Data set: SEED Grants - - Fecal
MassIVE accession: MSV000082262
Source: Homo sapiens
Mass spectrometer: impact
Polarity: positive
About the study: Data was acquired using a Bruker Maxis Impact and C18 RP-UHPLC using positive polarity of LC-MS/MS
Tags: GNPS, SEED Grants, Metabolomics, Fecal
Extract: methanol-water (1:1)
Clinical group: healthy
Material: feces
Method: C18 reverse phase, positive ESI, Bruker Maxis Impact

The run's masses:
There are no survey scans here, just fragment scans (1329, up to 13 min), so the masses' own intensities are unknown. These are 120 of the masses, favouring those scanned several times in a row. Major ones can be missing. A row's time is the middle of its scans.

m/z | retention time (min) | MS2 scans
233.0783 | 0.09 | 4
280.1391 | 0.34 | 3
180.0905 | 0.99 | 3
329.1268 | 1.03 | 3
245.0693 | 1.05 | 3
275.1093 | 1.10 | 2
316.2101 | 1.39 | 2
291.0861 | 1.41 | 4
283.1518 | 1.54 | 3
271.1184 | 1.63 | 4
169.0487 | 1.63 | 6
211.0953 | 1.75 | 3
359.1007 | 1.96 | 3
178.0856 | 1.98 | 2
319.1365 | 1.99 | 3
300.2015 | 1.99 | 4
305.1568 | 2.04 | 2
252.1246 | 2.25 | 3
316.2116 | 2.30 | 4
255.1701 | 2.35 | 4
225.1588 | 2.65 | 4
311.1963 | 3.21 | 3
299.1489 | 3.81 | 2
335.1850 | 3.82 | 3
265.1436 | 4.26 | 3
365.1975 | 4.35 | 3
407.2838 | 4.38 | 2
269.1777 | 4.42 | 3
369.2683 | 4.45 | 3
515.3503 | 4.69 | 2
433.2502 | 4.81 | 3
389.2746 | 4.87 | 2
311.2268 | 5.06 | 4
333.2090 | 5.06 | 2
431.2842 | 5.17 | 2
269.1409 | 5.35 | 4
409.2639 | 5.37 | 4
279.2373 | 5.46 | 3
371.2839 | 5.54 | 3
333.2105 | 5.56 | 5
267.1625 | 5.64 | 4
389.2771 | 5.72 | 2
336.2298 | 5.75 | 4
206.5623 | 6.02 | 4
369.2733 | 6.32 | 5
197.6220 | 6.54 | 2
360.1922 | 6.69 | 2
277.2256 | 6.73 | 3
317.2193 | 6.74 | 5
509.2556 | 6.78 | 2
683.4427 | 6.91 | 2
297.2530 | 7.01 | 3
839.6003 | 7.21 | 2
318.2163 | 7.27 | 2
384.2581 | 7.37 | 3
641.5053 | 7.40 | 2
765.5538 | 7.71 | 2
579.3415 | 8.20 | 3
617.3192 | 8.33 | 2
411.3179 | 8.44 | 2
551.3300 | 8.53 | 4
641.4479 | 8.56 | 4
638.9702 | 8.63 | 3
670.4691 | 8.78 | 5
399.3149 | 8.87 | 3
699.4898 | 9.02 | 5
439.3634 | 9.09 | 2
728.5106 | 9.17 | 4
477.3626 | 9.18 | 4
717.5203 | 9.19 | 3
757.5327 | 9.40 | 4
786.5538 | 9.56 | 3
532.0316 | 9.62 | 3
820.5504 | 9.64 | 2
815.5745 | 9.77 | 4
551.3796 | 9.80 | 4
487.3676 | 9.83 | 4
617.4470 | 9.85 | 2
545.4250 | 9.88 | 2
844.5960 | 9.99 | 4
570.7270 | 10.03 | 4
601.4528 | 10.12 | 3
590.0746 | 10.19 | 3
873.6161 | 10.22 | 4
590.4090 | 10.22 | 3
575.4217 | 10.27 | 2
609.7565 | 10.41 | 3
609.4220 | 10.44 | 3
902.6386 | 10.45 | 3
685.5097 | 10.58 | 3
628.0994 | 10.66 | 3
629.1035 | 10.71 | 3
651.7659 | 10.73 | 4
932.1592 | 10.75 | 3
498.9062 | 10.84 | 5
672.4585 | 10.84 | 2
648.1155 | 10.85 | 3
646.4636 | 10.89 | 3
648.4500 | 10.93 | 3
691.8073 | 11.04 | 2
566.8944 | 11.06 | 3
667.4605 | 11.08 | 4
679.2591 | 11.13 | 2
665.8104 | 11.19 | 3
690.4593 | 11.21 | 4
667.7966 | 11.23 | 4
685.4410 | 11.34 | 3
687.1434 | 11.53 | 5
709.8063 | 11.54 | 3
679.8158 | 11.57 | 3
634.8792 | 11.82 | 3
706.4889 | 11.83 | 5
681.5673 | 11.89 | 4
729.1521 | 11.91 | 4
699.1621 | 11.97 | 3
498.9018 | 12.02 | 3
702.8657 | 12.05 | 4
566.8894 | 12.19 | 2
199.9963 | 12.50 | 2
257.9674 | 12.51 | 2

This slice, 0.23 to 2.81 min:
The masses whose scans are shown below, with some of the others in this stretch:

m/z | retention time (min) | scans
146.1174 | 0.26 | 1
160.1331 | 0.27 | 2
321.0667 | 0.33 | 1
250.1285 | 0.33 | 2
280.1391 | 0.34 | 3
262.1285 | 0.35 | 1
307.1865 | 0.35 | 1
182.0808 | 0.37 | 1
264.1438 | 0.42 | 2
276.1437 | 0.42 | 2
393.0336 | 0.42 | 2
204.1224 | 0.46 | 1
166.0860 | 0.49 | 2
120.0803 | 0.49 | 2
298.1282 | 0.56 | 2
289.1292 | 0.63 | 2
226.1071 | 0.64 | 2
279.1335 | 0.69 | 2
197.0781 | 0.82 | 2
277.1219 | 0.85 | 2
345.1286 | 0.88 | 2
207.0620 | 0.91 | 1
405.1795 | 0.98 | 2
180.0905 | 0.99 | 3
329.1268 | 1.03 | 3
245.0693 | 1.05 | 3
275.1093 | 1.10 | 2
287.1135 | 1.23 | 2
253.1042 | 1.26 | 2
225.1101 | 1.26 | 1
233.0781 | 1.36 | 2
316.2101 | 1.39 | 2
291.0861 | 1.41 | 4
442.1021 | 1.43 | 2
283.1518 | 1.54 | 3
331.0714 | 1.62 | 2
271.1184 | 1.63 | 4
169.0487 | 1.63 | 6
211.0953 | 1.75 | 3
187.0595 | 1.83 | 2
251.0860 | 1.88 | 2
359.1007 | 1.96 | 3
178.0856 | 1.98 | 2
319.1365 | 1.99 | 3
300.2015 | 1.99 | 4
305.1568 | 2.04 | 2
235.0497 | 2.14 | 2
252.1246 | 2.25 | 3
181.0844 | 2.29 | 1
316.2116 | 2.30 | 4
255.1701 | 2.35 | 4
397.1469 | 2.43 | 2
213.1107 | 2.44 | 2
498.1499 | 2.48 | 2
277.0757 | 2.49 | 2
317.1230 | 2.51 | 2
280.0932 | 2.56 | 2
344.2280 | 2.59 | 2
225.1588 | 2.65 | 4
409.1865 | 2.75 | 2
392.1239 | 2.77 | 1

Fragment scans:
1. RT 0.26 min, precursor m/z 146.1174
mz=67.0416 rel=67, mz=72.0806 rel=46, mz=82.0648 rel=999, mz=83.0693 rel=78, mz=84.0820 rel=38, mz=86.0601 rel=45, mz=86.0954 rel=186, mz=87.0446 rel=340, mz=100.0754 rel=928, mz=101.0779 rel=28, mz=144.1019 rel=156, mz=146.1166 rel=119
The ion is C7H16NO2+.
Assigned peaks:
  72.0806 = C4H10N+
  82.0648 = C5H8N+
  86.0601 = C4H8NO+
  86.0954 = C5H12N+
  87.0446 = C4H7O2+
  100.0754 = C5H10NO+
  146.1166 = C7H16NO2+ (precursor)

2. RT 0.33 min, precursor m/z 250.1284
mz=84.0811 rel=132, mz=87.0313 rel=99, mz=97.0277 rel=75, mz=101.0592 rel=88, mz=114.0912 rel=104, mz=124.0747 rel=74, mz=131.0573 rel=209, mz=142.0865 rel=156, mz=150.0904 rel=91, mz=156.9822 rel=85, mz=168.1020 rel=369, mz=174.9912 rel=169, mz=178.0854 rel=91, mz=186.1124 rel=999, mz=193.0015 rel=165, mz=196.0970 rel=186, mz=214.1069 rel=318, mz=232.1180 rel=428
Likely formula C10H19NO6 ([M+H]+, ion C10H20NO6+).
Assigned peaks:
  84.0811 = C5H10N+
  97.0277 = C5H5O2+
  101.0592 = C5H9O2+
  114.0912 = C6H12NO+
  124.0747 = C7H10NO+
  142.0865 = C7H12NO2+
  150.0904 = C9H12NO+
  168.1020 = C9H14NO2+
  178.0854 = C10H12NO2+
  186.1124 = C9H16NO3+
  196.0970 = C10H14NO3+
  214.1069 = C10H16NO4+
  232.1180 = C10H18NO5+
Candidates for C10H19NO6 [M+H]+, with the chance of each:
  CC(C)C(NCC(=O)C(O)C(O)CO)C(=O)O 0.10
  CC(C)C(NCC1(O)OCC(O)C1O)C(=O)O (in silico) 0.06
  CC(C)C(NC(C=O)C(O)C(O)CO)C(=O)O (in silico) 0.03
  other 0.81

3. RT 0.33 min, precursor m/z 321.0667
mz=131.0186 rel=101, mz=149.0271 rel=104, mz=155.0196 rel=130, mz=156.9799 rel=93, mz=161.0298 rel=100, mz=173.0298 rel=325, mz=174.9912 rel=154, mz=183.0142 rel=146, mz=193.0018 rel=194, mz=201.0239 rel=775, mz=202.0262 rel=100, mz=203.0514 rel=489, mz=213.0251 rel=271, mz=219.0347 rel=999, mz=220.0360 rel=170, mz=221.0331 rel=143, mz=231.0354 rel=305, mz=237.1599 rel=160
Tentative formulas, best first: C13H13N4O4S+ 0.16. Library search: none.

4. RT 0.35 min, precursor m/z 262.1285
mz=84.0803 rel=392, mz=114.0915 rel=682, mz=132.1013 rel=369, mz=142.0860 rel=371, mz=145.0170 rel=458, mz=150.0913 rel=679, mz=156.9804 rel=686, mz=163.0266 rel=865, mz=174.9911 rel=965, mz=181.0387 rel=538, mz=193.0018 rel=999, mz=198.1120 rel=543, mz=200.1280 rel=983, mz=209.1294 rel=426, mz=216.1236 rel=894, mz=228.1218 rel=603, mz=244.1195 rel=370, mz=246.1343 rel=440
Ion formula probably C11H20NO6+.
Assigned peaks:
  84.0803 = C5H10N+
  114.0915 = C6H12NO+
  132.1013 = C6H14NO2+
  142.0860 = C7H12NO2+
  150.0913 = C9H12NO+
  198.1120 = C10H16NO3+
  200.1280 = C10H18NO3+
  216.1236 = C10H18NO4+
  244.1195 = C11H18NO5+

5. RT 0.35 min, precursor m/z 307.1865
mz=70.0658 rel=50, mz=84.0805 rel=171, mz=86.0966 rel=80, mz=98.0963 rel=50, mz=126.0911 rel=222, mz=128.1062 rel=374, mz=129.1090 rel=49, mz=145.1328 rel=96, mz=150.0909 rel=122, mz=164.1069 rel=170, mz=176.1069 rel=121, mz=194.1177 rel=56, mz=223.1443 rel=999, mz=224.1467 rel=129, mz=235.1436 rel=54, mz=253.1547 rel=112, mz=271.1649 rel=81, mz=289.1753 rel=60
Likely formula C13H26N2O6 ([M+H]+, ion C13H27N2O6+). Likely class: Organooxygen compounds.
Assigned peaks:
  70.0658 = C4H8N+
  84.0805 = C5H10N+
  86.0966 = C5H12N+
  98.0963 = C6H12N+
  126.0911 = C7H12NO+
  128.1062 = C7H14NO+
  145.1328 = C7H17N2O+
  150.0909 = C9H12NO+
  164.1069 = C10H14NO+
  176.1069 = C11H14NO+
  194.1177 = C11H16NO2+
  223.1443 = C12H19N2O2+
  235.1436 = C13H19N2O2+
  253.1547 = C13H21N2O3+
  271.1649 = C13H23N2O4+
  289.1753 = C13H25N2O5+
Candidates for C13H26N2O6 [M+H]+, with the chance of each:
  CC(=O)NCCCCCNCC(=O)C(O)C(O)C(O)CO (in silico) 0.18
  CC(=O)NCCCCCNCC1(O)OC(CO)C(O)C1O (in silico) 0.03
  other 0.79

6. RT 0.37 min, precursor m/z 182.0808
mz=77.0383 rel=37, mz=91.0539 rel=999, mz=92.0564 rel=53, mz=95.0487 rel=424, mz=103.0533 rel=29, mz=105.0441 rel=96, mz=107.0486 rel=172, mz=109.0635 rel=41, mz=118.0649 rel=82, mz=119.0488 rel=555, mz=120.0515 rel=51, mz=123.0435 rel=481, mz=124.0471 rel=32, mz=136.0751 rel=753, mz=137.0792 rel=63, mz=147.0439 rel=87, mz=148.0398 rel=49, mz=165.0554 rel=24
[M+H]+, C9H11NO3, NC(Cc1ccc(O)cc1)C(=O)O, Tyrosine [level 2] Stereochemistry is not determined.
Assigned peaks:
  77.0383 = C6H5+ phenyl
  91.0539 = C7H7+ benzyl/tropylium
  95.0487 = C6H7O+ (*c1ccc(O)cc1)
  103.0533 = C8H7+
  107.0486 = C7H7O+ hydroxybenzyl
  109.0635 = C7H9O+ (*Cc1ccc(O)cc1)
  118.0649 = C8H8N+
  119.0488 = C8H7O+
  123.0435 = C7H7O2+
  136.0751 = C8H10NO+ tyrosine immonium
  147.0439 = C9H7O2+
  165.0554 = C9H9O3+

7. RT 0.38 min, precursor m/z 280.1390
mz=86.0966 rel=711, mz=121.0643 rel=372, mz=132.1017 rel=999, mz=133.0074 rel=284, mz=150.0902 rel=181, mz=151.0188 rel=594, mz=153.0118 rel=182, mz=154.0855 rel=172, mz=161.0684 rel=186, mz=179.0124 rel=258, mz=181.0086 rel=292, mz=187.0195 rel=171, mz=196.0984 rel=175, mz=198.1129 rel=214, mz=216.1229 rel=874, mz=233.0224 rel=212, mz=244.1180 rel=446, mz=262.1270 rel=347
Ion formula probably C11H22NO7+.
Assigned peaks:
  86.0966 = C5H12N+
  121.0643 = C8H9O+
  132.1017 = C6H14NO2+
  150.0902 = C9H12NO+
  154.0855 = C8H12NO2+
  196.0984 = C10H14NO3+
  198.1129 = C10H16NO3+
  216.1229 = C10H18NO4+
  244.1180 = C11H18NO5+
  262.1270 = C11H20NO6+
Candidates for C11H21NO7 [M+H]+, with the chance of each:
  CC(C)C(NCC(=O)C(O)C(O)C(O)CO)C(=O)O 0.23
  N-(1-deoxy-fructopyranos-1-yl)-valine betaine, CC(C)C(NCC1(O)OCC(O)C(O)C1O)C(=O)O 0.06
  N-(1-Deoxy-1-fructosyl)valine, CC(C)C(NCC1(O)OC(CO)C(O)C1O)C(=O)O 0.06
  other 0.65

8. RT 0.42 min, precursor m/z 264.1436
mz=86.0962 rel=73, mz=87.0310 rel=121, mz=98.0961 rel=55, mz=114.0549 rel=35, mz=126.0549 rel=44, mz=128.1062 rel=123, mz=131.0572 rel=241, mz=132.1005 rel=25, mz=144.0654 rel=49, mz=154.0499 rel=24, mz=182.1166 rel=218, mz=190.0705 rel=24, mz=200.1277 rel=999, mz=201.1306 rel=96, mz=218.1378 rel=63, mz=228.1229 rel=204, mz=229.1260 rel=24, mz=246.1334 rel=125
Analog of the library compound (CC(C)(C)C(N)C(=O)OCC(=O)C(O)C(O)C(O)CO); mass difference -30.0106, -CH2O. Likely C11H21NO6, observed as [M+H]+. Treat the relationship as a lead only.
Assigned peaks:
  86.0962 = C5H12N+
  98.0961 = C6H12N+
  126.0549 = C6H8NO2+
  128.1062 = C7H14NO+
  132.1005 = C6H14NO2+
  182.1166 = C10H16NO2+
  200.1277 = C10H18NO3+
  218.1378 = C10H20NO4+
  228.1229 = C11H18NO4+
  246.1334 = C11H20NO5+

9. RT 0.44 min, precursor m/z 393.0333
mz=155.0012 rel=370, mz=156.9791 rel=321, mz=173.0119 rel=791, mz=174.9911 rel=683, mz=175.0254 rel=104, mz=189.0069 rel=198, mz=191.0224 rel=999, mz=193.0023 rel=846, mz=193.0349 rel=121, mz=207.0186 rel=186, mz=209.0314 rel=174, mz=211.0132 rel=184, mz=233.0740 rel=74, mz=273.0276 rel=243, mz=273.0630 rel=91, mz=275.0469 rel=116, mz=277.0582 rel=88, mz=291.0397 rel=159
Tentative formulas, best first: C12H14N2O11P+ 0.18. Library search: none.

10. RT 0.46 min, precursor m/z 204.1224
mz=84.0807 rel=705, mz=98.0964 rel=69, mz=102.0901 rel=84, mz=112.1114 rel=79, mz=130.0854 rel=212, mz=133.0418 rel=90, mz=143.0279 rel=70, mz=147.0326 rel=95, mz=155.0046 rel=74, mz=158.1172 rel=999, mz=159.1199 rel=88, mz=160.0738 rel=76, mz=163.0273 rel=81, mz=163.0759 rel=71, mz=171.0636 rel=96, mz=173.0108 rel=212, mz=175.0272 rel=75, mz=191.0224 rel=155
The ion is C9H18NO4+. Likely class: Carboxylic acids and derivatives.
Assigned peaks:
  84.0807 = C5H10N+
  98.0964 = C6H12N+
  102.0901 = C5H12NO+
  112.1114 = C7H14N+
  130.0854 = C6H12NO2+
  158.1172 = C8H16NO2+

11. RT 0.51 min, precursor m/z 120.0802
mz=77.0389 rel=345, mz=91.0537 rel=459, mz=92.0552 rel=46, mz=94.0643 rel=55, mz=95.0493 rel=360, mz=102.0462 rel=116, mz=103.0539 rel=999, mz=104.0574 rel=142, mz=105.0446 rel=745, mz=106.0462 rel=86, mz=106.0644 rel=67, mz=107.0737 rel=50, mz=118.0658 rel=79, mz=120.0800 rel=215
The ion is C8H10N+. May be an in-source fragment.
Assigned peaks:
  77.0389 = C6H5+
  91.0537 = C7H7+
  94.0643 = C6H8N+
  103.0539 = C8H7+
  106.0644 = C7H8N+
  120.0800 = C8H10N+ (precursor)

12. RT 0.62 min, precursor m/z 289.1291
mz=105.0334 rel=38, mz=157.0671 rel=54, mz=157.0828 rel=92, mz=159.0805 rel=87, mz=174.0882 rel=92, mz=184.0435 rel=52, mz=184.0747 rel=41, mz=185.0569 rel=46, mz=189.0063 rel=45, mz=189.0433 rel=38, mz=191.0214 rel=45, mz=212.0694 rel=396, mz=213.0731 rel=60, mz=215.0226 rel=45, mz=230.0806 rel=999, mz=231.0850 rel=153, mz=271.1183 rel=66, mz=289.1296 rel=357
Ion formula probably C14H17N4O3+.
Assigned peaks:
  159.0805 = C11H11O+
  174.0882 = C6H12N3O3+
  230.0806 = C13H12NO3+
  271.1183 = C14H15N4O2+
  289.1296 = C14H17N4O3+ (precursor)

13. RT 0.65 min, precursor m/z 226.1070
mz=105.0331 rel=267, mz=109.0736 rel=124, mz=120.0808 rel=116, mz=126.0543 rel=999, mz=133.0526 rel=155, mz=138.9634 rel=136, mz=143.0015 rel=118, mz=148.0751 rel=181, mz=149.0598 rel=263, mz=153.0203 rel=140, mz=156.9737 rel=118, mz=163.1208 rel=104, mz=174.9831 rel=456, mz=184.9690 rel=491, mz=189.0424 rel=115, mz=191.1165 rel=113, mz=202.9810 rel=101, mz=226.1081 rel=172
Likely formula C11H15NO4 ([M+H]+, ion C11H16NO4+). A better scan would help confirm this.
Assigned peaks:
  105.0331 = C7H5O+
  120.0808 = C8H10N+
  126.0543 = C6H8NO2+
  148.0751 = C9H10NO+
  149.0598 = C9H9O2+
  153.0203 = C7H5O4+
  226.1081 = C11H16NO4+ (precursor)

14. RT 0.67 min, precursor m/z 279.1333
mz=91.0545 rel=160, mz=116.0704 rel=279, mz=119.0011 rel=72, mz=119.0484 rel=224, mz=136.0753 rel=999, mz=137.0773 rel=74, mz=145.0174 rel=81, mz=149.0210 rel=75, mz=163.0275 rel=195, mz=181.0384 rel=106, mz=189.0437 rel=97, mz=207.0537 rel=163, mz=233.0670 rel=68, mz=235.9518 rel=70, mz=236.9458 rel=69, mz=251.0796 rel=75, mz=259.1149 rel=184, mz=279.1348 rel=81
Ion formula probably C14H19N2O4+. Likely class: Carboxylic acids and derivatives.
Assigned peaks:
  91.0545 = C7H7+
  116.0704 = C5H10NO2+
  119.0484 = C8H7O+
  136.0753 = C8H10NO+
  279.1348 = C14H19N2O4+ (precursor)

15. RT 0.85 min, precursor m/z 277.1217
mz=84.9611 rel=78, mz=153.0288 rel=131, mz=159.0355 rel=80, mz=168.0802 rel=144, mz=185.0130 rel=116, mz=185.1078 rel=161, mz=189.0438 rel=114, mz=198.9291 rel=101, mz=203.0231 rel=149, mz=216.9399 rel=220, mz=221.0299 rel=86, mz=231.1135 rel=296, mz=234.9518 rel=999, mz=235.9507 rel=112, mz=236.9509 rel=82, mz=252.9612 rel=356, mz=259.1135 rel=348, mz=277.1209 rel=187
Likely metal adduct ion.

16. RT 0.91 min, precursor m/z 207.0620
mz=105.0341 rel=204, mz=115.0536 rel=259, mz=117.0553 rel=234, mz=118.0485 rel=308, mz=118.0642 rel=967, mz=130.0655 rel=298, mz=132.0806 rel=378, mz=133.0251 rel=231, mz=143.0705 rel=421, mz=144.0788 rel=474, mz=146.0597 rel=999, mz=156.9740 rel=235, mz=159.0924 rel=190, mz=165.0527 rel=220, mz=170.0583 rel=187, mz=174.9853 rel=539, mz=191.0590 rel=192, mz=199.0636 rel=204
Reads as calcium adduct ion (CaC6H17NO2S+).

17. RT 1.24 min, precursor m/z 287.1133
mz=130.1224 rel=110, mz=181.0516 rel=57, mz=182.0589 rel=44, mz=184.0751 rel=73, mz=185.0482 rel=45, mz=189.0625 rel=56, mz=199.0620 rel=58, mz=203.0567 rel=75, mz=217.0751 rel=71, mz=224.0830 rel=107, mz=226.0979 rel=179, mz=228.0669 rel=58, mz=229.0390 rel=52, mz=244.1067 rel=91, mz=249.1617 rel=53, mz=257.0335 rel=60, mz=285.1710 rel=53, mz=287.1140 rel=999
Losses from the precursor: HNCO to 244.1067. Tentative formulas, best first: C14H15N4O3+ 0.21. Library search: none.

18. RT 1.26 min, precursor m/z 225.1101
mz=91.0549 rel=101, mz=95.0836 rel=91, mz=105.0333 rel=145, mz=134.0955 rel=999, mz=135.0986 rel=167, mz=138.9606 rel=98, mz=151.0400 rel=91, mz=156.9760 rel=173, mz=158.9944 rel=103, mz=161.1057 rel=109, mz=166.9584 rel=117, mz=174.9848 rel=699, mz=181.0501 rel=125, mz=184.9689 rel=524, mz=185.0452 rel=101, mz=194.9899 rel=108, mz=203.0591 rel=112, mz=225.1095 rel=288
Ion formula probably C10H18NaO4+. This spectrum alone may not be enough to confirm it. Some main peaks are unassigned, so the spectrum may be mixed.

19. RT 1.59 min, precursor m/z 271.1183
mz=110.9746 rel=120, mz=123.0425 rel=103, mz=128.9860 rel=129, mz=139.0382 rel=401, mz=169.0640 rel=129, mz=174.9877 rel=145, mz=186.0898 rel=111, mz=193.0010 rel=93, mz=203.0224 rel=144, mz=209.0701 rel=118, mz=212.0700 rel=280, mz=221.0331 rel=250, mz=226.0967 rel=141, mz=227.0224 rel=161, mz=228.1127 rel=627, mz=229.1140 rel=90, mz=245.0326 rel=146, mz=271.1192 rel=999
Reads as calcium adduct ion (CaC8H22N3O3Na+).

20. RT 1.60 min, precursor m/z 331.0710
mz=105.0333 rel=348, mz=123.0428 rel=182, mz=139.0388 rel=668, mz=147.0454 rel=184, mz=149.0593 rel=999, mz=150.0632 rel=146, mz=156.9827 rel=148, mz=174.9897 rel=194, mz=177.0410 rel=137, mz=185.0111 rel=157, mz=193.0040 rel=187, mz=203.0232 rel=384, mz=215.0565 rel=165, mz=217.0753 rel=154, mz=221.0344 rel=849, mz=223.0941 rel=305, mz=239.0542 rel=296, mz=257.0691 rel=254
Losses from the precursor: C2H2O3 to 257.0691, C6H10O4 to 185.0111. Tentative formulas, best first: C11H15N4O6S+ 0.16. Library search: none.

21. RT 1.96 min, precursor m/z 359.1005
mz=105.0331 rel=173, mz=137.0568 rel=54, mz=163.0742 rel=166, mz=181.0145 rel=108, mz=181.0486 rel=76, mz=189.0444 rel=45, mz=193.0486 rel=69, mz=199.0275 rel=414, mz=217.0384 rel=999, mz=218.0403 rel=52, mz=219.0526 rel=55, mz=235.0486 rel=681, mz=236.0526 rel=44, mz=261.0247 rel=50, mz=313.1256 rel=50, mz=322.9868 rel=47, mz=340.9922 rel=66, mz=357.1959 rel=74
Tentative formulas, best first: C14H20N2O7P+ 0.28. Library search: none.

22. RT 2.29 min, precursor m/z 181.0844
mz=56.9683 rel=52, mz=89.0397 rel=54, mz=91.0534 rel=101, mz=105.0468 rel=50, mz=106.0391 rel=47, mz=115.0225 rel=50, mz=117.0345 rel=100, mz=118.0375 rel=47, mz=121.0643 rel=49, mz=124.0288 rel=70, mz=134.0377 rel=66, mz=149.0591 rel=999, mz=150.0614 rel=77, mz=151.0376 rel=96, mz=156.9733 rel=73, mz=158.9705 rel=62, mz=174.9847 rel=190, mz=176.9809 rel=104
Losses from the precursor: CH4O to 149.0591. Tentative formulas, best first: C10H13O3+ 0.23. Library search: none.

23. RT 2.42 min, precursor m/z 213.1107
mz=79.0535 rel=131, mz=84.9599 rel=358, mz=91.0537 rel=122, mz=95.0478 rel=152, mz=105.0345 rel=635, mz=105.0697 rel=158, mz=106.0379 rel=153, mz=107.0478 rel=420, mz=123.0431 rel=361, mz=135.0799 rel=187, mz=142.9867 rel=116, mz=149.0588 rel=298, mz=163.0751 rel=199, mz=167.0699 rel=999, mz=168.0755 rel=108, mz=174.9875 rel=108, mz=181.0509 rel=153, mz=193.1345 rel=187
Likely formula C11H16O4 ([M+H]+, ion C11H17O4+).
Assigned peaks:
  79.0535 = C6H7+
  91.0537 = C7H7+
  95.0478 = C6H7O+
  105.0345 = C7H5O+
  105.0697 = C8H9+
  107.0478 = C7H7O+
  123.0431 = C7H7O2+
  135.0799 = C9H11O+
  149.0588 = C9H9O2+
  163.0751 = C10H11O2+
  167.0699 = C9H11O3+
Candidates for C11H16O4 [M+H]+, with the chance of each:
  4-(3-hydroxypropyl)-2,6-dimethoxyphenol, COc1cc(CCCO)cc(OC)c1O 0.10
  2-[2-hydroxyethoxy(phenyl)methoxy]ethanol, OCCOC(OCCO)c1ccccc1 0.04
  other 0.86

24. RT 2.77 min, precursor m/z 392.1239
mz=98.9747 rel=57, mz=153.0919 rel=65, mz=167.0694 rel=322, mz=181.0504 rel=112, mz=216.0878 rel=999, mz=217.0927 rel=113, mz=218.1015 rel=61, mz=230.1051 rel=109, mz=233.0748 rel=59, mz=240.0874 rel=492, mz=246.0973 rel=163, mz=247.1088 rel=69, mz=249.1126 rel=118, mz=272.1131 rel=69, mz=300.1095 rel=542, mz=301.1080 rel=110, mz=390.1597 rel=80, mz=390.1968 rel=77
Tentative formulas, best first: C19H23NO6P+ 0.11. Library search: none.

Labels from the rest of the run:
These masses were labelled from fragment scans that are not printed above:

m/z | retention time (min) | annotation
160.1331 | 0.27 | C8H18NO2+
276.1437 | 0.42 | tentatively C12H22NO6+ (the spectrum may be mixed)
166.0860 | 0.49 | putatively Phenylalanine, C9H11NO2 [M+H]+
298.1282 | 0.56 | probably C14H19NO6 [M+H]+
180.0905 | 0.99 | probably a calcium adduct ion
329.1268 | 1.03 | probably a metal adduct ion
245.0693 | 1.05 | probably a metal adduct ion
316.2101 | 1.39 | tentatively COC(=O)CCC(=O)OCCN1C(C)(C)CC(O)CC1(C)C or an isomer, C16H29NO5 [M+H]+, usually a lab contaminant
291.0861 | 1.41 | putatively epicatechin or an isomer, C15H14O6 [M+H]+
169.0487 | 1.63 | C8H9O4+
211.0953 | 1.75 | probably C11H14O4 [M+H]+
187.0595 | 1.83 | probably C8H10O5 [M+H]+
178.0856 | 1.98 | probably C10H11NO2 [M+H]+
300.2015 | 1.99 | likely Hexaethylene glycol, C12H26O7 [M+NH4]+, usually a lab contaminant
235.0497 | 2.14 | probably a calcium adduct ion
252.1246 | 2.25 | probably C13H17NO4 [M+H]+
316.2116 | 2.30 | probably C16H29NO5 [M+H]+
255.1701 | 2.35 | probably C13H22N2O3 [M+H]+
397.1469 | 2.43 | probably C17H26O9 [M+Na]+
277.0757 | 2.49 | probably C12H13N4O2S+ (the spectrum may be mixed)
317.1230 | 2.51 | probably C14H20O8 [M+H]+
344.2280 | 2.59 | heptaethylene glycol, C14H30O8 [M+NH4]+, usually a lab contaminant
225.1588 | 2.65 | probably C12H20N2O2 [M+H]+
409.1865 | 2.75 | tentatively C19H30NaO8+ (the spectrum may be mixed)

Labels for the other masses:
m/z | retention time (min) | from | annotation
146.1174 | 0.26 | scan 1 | C7H16NO2+
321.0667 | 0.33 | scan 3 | not assigned
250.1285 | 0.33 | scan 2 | probably C10H19NO6 [M+H]+
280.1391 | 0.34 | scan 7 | tentatively C11H22NO7+
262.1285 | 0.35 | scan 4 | tentatively C11H20NO6+
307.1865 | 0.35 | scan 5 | probably C13H26N2O6 [M+H]+
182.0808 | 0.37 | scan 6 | putatively Tyrosine, C9H11NO3 [M+H]+
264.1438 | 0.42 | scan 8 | probably C11H21NO6 [M+H]+
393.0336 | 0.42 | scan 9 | not assigned
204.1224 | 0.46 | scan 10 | C9H18NO4+
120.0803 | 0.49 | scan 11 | C8H10N+
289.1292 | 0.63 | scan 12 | tentatively C14H17N4O3+
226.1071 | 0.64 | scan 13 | probably C11H15NO4 [M+H]+
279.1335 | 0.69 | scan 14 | tentatively C14H19N2O4+
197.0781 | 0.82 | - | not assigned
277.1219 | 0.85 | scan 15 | probably a metal adduct ion
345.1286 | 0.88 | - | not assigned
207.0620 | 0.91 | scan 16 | probably a calcium adduct ion
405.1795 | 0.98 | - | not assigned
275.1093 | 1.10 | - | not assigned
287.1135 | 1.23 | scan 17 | not assigned
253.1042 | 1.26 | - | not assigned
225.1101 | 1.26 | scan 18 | tentatively C10H18NaO4+ (the spectrum may be mixed)
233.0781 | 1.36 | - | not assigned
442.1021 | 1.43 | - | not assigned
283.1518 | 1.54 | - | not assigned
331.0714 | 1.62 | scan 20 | not assigned
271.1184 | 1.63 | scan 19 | probably a calcium adduct ion
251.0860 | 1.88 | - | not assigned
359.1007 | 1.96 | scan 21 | not assigned
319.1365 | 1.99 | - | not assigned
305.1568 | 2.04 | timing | probably [M+Na]+ of the molecule that gives 300.2015 (likely Hexaethylene glycol), usually a lab contaminant
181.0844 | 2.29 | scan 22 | not assigned
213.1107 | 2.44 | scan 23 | probably C11H16O4 [M+H]+
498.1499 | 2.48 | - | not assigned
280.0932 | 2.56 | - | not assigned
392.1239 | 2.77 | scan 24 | not assigned

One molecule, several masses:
- At 1.99 min, 2 masses probably come from one molecule, likely Hexaethylene glycol (C12H26O7), usually a lab contaminant: 300.2015 [M+NH4]+ and 305.1568 [M+Na]+.